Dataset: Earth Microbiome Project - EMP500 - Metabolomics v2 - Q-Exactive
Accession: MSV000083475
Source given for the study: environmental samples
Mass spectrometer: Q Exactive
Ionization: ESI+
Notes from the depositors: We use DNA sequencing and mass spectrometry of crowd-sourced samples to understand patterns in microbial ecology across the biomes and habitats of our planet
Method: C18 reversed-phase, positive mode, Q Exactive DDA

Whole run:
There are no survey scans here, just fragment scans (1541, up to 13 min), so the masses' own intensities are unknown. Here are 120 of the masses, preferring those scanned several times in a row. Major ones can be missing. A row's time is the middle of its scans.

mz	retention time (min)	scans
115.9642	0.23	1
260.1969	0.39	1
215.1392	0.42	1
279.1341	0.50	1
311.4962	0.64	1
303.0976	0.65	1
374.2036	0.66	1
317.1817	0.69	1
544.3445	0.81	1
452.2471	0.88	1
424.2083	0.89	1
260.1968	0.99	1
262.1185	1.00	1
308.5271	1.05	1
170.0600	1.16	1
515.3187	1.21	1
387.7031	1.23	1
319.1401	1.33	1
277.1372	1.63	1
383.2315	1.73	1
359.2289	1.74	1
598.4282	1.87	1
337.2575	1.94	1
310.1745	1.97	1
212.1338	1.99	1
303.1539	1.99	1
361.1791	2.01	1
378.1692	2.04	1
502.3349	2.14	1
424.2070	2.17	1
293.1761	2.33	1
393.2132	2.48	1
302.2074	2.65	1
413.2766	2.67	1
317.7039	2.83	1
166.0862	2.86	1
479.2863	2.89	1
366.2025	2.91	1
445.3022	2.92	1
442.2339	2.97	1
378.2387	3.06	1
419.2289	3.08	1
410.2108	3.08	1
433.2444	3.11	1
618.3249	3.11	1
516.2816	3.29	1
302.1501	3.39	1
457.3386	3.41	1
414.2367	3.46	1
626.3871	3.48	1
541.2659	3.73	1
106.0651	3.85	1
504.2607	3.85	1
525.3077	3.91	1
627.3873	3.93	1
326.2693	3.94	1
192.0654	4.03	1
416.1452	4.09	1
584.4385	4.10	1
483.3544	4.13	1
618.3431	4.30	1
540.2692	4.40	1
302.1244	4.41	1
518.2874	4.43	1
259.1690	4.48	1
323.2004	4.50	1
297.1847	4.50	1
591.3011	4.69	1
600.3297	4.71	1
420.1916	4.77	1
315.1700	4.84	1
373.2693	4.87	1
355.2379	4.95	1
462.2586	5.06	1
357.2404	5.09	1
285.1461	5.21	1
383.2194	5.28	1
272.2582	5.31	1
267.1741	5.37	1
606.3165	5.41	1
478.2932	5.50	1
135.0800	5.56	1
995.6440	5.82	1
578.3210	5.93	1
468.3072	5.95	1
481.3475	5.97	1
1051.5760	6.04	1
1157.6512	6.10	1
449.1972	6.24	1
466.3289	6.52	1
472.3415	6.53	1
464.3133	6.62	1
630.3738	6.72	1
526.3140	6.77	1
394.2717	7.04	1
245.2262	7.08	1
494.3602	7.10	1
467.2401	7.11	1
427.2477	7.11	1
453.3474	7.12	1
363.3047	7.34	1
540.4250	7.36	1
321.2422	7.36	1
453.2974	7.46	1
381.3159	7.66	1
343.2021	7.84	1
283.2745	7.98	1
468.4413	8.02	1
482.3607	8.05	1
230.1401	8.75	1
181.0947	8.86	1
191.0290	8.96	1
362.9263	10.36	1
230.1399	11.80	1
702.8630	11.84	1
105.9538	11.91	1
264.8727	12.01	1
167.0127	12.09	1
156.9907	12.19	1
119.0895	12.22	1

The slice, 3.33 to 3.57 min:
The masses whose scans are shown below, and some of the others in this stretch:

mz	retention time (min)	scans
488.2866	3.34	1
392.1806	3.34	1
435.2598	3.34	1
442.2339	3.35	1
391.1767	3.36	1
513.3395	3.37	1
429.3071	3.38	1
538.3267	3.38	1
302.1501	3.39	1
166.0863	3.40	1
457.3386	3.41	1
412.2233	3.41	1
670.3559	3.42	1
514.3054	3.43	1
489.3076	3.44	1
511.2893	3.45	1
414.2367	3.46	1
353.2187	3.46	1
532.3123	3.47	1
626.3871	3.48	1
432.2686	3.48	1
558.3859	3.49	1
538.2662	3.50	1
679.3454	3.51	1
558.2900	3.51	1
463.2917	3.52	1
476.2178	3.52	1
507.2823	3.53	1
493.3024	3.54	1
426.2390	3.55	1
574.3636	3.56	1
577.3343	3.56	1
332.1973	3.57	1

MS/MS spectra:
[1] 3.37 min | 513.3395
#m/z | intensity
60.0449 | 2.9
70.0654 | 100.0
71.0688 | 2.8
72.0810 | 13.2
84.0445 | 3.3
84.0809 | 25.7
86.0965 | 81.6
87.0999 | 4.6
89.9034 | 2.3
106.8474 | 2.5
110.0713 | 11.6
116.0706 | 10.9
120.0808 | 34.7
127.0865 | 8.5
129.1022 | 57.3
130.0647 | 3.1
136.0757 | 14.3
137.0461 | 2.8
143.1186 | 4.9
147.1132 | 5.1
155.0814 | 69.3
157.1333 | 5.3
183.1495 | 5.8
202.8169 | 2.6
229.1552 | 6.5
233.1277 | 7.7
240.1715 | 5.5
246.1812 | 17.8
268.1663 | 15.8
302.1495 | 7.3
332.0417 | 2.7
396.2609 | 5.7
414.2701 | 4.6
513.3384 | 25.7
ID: Likely formula C24H44N6O6 ([M+H]+, ion C24H45N6O6+).
Fragment ions:
- 70.0654: C4H8N+
- 72.0810: C4H10N+
- 84.0809: C5H10N+
- 86.0965: C5H12N+
- 110.0713: C5H8N3+
- 116.0706: C5H10NO2+
- 120.0808: C8H10N+
- 127.0865: C6H11N2O+
- 129.1022: C6H13N2O+
- 136.0757: C8H10NO+
- 143.1186: C7H15N2O+
- 147.1132: C6H15N2O2+
- 155.0814: C7H11N2O2+
- 157.1333: C8H17N2O+
- 183.1495: C10H19N2O+
- 229.1552: C11H21N2O3+
- 233.1277: C13H17N2O2+
- 246.1812: C11H24N3O3+
- 268.1663: C13H22N3O3+
- 396.2609: C19H34N5O4+
- 414.2701: C19H36N5O5+
- 513.3384: C24H45N6O6+ precursor
Ranked candidates for C24H44N6O6 [M+H]+:
- CC(C)CC(NC(=O)CNC(=O)C1CCCN1C(=O)C(N)C(C)C)C(=O)NC(CCCCN)C(=O)O 15%
- something else 85%

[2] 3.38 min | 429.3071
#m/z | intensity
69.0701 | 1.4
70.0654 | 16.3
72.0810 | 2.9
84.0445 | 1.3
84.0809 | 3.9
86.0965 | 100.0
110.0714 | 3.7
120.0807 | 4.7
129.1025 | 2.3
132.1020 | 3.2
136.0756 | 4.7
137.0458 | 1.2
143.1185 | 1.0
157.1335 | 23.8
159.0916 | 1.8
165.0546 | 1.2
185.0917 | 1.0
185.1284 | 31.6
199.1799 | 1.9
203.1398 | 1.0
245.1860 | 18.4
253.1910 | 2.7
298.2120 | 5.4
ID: Likely formula C21H40N4O5 ([M+H]+, ion C21H41N4O5+).
Fragment ions:
- 70.0654: C4H8N+
- 86.0965: C5H12N+
- 120.0807: C8H10N+
- 136.0756: C8H10NO+
- 157.1335: C8H17N2O+
- 185.1284: C9H17N2O2+
- 245.1860: C12H25N2O3+
- 298.2120: C15H28N3O3+

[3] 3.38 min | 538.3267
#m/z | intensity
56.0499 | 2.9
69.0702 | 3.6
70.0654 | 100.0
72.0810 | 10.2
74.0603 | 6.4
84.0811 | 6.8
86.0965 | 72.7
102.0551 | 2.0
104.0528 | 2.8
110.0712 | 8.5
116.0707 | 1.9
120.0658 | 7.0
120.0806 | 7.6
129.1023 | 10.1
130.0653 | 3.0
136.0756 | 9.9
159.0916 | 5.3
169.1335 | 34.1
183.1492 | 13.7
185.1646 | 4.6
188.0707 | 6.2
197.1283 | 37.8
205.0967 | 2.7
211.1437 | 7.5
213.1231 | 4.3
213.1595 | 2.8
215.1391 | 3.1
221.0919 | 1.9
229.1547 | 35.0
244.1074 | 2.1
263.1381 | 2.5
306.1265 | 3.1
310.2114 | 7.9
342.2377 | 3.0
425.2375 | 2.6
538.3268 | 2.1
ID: Formula candidates: C31H44N3O5+, score 0.12. Fragments with one fitting formula: 169.1335 C9H17N2O+, 159.0916 C10H11N2+, 136.0756 C8H10NO+, 129.1023 C6H13N2O+, 120.0806 C8H10N+, 120.0658 C4H10NO3+, 110.0712 C5H8N3+, 86.0965 C5H12N+, 84.0811 C5H10N+, 74.0603 C3H8NO+, 72.0810 C4H10N+, 70.0654 C4H8N+.

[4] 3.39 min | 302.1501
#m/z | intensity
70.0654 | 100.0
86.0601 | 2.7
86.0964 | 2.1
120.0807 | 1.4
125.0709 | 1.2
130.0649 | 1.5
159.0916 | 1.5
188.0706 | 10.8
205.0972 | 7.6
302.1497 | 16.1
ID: The ion is C16H20N3O3+. Likely class: Carboxylic acids and derivatives.
Fragment ions:
- 70.0654: C4H8N+
- 188.0706: C11H10NO2+
- 205.0972: C11H13N2O2+
- 302.1497: C16H20N3O3+ precursor

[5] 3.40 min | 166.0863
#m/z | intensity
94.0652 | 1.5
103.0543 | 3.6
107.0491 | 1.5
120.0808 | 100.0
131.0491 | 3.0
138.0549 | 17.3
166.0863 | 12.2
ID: Likely formula C9H11NO2 ([M+H]+, ion C9H12NO2+).
Fragment ions:
- 120.0808: C8H10N+
- 138.0549: C7H8NO2+
- 166.0863: C9H12NO2+ precursor
Ranked candidates for C9H11NO2 [M+H]+:
- Phenylalanine, NC(Cc1ccccc1)C(=O)O 38%
- something else 62%

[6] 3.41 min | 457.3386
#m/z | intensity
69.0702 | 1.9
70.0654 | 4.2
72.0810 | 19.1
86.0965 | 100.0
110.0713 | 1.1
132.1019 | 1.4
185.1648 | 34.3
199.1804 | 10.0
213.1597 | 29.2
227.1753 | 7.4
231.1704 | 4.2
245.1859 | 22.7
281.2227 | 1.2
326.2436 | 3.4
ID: Likely formula C23H44N4O5 ([M+H]+, ion C23H45N4O5+).
Fragment ions:
- 70.0654: C4H8N+
- 72.0810: C4H10N+
- 86.0965: C5H12N+
- 185.1648: C10H21N2O+
- 199.1804: C11H23N2O+
- 213.1597: C11H21N2O2+
- 227.1753: C12H23N2O2+
- 231.1704: C11H23N2O3+
- 245.1859: C12H25N2O3+

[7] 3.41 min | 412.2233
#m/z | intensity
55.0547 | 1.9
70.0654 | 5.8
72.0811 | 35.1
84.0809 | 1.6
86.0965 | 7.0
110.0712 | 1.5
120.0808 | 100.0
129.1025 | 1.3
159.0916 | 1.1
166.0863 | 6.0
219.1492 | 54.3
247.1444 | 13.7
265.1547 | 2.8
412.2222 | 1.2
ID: Likely formula C23H29N3O4 ([M+H]+, ion C23H30N3O4+).
Fragment ions:
- 70.0654: C4H8N+
- 72.0811: C4H10N+
- 86.0965: C5H12N+
- 120.0808: C8H10N+
- 166.0863: C9H12NO2+
- 219.1492: C13H19N2O+
- 247.1444: C14H19N2O2+
- 412.2222: C23H30N3O4+ precursor

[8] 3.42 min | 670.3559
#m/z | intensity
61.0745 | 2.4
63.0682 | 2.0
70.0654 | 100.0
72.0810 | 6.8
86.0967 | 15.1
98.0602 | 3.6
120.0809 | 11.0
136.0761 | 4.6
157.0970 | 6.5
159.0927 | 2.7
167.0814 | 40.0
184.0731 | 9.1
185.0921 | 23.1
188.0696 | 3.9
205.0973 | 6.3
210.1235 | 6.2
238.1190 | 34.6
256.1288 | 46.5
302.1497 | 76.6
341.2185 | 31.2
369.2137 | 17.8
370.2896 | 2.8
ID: Fragments with one fitting formula: 167.0814 C8H11N2O2+, 157.0970 C7H13N2O2+, 120.0809 C8H10N+, 86.0967 C5H12N+, 72.0810 C4H10N+, 70.0654 C4H8N+.

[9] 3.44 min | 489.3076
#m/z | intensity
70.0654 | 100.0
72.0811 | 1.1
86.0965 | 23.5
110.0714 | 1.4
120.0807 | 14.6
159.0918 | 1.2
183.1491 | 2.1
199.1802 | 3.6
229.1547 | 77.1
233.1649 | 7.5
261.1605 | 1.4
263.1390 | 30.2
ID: The ion is C26H41N4O5+.
Fragment ions:
- 70.0654: C4H8N+
- 86.0965: C5H12N+
- 120.0807: C8H10N+
- 229.1547: C11H21N2O3+
- 233.1649: C14H21N2O+
- 263.1390: C14H19N2O3+

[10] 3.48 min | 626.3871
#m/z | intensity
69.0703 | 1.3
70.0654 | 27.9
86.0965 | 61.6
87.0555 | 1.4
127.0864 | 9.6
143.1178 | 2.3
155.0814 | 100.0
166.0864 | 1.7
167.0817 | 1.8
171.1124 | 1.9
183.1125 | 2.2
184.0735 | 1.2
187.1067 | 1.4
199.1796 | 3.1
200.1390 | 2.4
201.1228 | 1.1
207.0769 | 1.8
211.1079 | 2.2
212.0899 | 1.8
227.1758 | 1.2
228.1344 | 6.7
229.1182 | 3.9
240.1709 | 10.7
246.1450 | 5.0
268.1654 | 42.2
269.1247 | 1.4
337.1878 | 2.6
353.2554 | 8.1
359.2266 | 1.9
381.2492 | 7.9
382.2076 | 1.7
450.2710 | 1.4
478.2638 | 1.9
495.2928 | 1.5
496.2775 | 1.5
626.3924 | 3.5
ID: Likely formula C29H51N7O8 ([M+H]+, ion C29H52N7O8+).
Fragment ions:
- 70.0654: C4H8N+
- 86.0965: C5H12N+
- 127.0864: C6H11N2O+
- 155.0814: C7H11N2O2+
- 228.1344: C10H18N3O3+
- 240.1709: C12H22N3O2+
- 246.1450: C10H20N3O4+
- 268.1654: C13H22N3O3+
- 353.2554: C18H33N4O3+
- 626.3924: C29H52N7O8+ precursor

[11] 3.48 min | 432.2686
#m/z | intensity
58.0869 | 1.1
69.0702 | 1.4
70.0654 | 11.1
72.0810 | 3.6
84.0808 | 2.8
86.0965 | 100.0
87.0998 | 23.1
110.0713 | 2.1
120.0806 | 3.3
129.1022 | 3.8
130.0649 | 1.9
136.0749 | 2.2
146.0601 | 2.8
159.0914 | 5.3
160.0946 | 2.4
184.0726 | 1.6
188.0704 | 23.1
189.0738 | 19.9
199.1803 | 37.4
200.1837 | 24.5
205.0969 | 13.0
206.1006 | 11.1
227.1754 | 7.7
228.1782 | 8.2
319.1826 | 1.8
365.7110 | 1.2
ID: Tentatively CCC(C)C(N)C(=O)NC(Cc1c[nH]c2ccccc12)C(=O)NC(CC(C)C)C(=O)O or a related isomer (C23H34N4O4, [M+H]+). Likely class: Polypeptides. The selected precursor is its M+1 isotope peak.

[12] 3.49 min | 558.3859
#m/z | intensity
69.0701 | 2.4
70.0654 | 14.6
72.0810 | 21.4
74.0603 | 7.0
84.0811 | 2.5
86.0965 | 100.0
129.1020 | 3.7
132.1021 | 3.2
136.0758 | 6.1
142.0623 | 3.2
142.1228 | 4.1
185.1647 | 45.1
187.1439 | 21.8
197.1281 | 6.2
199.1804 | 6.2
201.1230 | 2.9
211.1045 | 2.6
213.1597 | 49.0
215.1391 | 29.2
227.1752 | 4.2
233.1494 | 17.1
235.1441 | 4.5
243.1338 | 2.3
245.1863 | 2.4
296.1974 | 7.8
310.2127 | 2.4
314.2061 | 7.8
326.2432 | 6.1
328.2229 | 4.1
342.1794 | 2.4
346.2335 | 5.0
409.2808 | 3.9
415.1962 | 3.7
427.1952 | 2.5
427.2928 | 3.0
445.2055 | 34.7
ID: Likely formula C27H51N5O7 ([M+H]+, ion C27H52N5O7+).
Fragment ions:
- 70.0654: C4H8N+
- 72.0810: C4H10N+
- 74.0603: C3H8NO+
- 86.0965: C5H12N+
- 136.0758: C8H10NO+
- 142.1228: C8H16NO+
- 185.1647: C10H21N2O+
- 187.1439: C9H19N2O2+
- 197.1281: C10H17N2O2+
- 199.1804: C11H23N2O+
- 213.1597: C11H21N2O2+
- 215.1391: C10H19N2O3+
- 227.1752: C12H23N2O2+
- 233.1494: C10H21N2O4+
- 235.1441: C13H19N2O2+
- 296.1974: C15H26N3O3+
- 326.2432: C17H32N3O3+
- 328.2229: C16H30N3O4+
- 346.2335: C16H32N3O5+

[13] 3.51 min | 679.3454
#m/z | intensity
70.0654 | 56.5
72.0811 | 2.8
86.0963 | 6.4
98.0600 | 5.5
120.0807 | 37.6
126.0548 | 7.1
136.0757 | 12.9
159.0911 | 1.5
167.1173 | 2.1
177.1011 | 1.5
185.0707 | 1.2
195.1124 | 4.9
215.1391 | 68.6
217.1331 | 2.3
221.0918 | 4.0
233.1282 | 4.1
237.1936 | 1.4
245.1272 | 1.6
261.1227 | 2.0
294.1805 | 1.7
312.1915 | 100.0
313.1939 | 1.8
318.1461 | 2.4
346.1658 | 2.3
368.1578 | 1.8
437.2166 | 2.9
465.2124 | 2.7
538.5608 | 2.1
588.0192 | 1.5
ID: Tentative composition C35H47N6O8+.
Fragment ions:
- 70.0654: C4H8N+
- 86.0963: C5H12N+
- 98.0600: C5H8NO+
- 120.0807: C8H10N+
- 126.0548: C6H8NO2+
- 136.0757: C8H10NO+
- 195.1124: C10H15N2O2+
- 215.1391: C10H19N2O3+
- 221.0918: C11H13N2O3+
- 233.1282: C13H17N2O2+
- 312.1915: C15H26N3O4+
Ranked candidates for C35H46N6O8 [M+H]+:
- CC(=O)NC(CC(C)C)C(=O)N1CCCC1C(=O)NC(Cc1ccccc1)C(=O)NC(Cc1ccccc1)C(=O)NC(CC(=O)O)C(N)=O 39%
- CC(C)C(N)C(=O)NC(Cc1ccc(O)cc1)C(=O)N1CCCC1C(=O)NC(Cc1ccccc1)C(=O)N1CCCC1C(=O)NCC(=O)O 5%
- something else 56%

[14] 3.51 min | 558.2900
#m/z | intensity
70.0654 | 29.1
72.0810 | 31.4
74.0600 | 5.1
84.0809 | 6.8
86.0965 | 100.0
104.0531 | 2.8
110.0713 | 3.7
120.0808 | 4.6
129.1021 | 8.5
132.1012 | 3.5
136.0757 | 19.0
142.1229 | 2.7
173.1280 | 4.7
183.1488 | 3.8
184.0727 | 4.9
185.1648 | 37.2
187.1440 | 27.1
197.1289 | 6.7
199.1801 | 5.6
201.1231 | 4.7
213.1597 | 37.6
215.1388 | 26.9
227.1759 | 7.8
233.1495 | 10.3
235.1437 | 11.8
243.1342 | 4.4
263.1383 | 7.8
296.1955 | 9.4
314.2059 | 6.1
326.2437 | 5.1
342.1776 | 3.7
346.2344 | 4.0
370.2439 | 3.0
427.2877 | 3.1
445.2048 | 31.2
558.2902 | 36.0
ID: Fragments with one fitting formula: 136.0757 C8H10NO+, 129.1021 C6H13N2O+, 86.0965 C5H12N+, 84.0809 C5H10N+, 74.0600 C3H8NO+, 72.0810 C4H10N+, 70.0654 C4H8N+.

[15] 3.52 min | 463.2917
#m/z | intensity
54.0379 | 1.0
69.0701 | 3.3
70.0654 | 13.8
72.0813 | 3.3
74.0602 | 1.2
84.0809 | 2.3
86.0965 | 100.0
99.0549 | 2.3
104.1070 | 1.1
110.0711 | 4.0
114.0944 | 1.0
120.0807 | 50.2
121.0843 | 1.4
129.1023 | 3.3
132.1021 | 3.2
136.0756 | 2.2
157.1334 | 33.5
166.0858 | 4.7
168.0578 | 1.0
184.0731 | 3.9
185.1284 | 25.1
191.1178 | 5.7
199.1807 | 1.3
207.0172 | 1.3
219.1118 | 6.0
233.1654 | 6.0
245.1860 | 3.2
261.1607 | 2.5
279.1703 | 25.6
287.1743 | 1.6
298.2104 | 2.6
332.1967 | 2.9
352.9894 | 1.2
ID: Likely formula C24H38N4O5 ([M+H]+, ion C24H39N4O5+).
Fragment ions:
- 70.0654: C4H8N+
- 86.0965: C5H12N+
- 110.0711: C5H8N3+
- 120.0807: C8H10N+
- 157.1334: C8H17N2O+
- 166.0858: C9H12NO2+
- 185.1284: C9H17N2O2+
- 191.1178: C11H15N2O+
- 219.1118: C12H15N2O2+
- 233.1654: C14H21N2O+
- 279.1703: C15H23N2O3+

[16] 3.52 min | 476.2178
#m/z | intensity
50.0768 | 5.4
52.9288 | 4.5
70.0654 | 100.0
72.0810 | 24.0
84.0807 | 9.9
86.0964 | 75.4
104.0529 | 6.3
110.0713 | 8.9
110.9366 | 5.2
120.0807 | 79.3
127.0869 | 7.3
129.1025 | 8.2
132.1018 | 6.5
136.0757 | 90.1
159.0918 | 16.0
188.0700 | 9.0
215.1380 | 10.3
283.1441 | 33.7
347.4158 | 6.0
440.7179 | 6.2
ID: Likely formula C27H29N3O5 ([M+H]+, ion C27H30N3O5+).
Fragment ions:
- 70.0654: C4H8N+
- 72.0810: C4H10N+
- 84.0807: C5H10N+
- 86.0964: C5H12N+
- 110.0713: C5H8N3+
- 120.0807: C8H10N+
- 127.0869: C6H11N2O+
- 129.1025: C6H13N2O+
- 132.1018: C6H14NO2+
- 136.0757: C8H10NO+
- 159.0918: C10H11N2+
- 188.0700: C11H10NO2+
- 215.1380: C10H19N2O3+
- 283.1441: C17H19N2O2+
Ranked candidates for C27H29N3O5 [M+H]+:
- Phe-Tyr-Phe, NC(Cc1ccccc1)C(=O)NC(Cc1ccc(O)cc1)C(=O)NC(Cc1ccccc1)C(=O)O 49%
- Tyr-Phe-Phe, NC(Cc1ccc(O)cc1)C(=O)NC(Cc1ccccc1)C(=O)NC(Cc1ccccc1)C(=O)O 13%
- Phe-Phe-Tyr, NC(Cc1ccccc1)C(=O)NC(Cc1ccccc1)C(=O)NC(Cc1ccc(O)cc1)C(=O)O 11%
- something else 27%

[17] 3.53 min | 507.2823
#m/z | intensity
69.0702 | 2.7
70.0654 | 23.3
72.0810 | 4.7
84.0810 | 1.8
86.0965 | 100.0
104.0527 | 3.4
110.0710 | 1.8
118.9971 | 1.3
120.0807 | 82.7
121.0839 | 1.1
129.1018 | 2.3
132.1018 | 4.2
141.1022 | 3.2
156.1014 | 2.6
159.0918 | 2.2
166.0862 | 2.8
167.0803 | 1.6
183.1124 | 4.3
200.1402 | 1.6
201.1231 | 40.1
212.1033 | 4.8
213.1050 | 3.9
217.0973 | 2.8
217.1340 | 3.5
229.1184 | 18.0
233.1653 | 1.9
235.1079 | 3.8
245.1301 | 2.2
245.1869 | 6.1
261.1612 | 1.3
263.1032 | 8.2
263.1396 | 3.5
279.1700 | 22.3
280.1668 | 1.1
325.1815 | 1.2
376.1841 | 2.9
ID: Likely formula C25H38N4O7 ([M+H]+, ion C25H39N4O7+).
Fragment ions:
- 70.0654: C4H8N+
- 72.0810: C4H10N+
- 86.0965: C5H12N+
- 120.0807: C8H10N+
- 132.1018: C6H14NO2+
- 183.1124: C9H15N2O2+
- 201.1231: C9H17N2O3+
- 212.1033: C9H14N3O3+
- 229.1184: C10H17N2O4+
- 245.1869: C12H25N2O3+
- 263.1032: C13H15N2O4+
- 279.1700: C15H23N2O3+

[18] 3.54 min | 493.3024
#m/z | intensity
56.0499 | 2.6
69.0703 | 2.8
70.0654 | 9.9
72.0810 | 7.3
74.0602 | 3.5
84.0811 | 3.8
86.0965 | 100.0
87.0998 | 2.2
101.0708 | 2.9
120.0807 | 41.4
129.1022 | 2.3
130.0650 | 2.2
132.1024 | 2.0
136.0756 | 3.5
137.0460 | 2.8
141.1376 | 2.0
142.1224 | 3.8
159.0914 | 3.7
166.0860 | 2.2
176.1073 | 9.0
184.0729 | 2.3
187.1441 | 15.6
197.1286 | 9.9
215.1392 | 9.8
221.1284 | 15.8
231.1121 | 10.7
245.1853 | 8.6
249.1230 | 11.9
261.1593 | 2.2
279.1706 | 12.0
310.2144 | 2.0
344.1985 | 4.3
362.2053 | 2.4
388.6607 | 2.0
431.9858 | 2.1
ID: Likely formula C25H40N4O6 ([M+H]+, ion C25H41N4O6+). Likely class: Polypeptides.
Fragment ions:
- 70.0654: C4H8N+
- 72.0810: C4H10N+
- 86.0965: C5H12N+
- 120.0807: C8H10N+
- 176.1073: C11H14NO+
- 187.1441: C9H19N2O2+
- 197.1286: C10H17N2O2+
- 215.1392: C10H19N2O3+
- 221.1284: C12H17N2O2+
- 231.1121: C13H15N2O2+
- 245.1853: C12H25N2O3+
- 249.1230: C13H17N2O3+
- 279.1706: C15H23N2O3+

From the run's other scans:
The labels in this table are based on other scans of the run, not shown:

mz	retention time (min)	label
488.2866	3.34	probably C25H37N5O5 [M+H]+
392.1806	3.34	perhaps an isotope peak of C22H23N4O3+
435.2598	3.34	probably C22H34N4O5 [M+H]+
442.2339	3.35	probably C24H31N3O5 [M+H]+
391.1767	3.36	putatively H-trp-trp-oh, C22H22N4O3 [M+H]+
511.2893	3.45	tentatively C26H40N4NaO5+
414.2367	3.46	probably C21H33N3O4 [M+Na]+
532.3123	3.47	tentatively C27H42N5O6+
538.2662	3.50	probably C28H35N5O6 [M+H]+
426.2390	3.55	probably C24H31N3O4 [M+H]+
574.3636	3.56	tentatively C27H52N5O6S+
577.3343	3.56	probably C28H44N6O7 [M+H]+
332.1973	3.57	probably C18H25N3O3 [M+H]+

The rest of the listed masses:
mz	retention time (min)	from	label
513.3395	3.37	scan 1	probably C24H44N6O6 [M+H]+
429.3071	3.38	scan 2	probably C21H40N4O5 [M+H]+
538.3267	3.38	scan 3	unassigned
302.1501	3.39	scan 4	C16H20N3O3+
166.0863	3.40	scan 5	probably C9H11NO2 [M+H]+
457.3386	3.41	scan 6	probably C23H44N4O5 [M+H]+
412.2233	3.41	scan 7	probably C23H29N3O4 [M+H]+
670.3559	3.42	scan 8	unassigned
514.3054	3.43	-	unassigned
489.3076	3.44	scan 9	C26H41N4O5+
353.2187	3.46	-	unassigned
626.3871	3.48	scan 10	probably C29H51N7O8 [M+H]+
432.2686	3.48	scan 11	perhaps an isotope peak of C23H35N4O4+
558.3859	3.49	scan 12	probably C27H51N5O7 [M+H]+
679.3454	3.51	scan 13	tentatively C35H47N6O8+
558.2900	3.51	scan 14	unassigned
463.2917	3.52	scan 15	probably C24H38N4O5 [M+H]+
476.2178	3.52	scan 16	probably C27H29N3O5 [M+H]+
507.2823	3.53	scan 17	probably C25H38N4O7 [M+H]+
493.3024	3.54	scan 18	probably C25H40N4O6 [M+H]+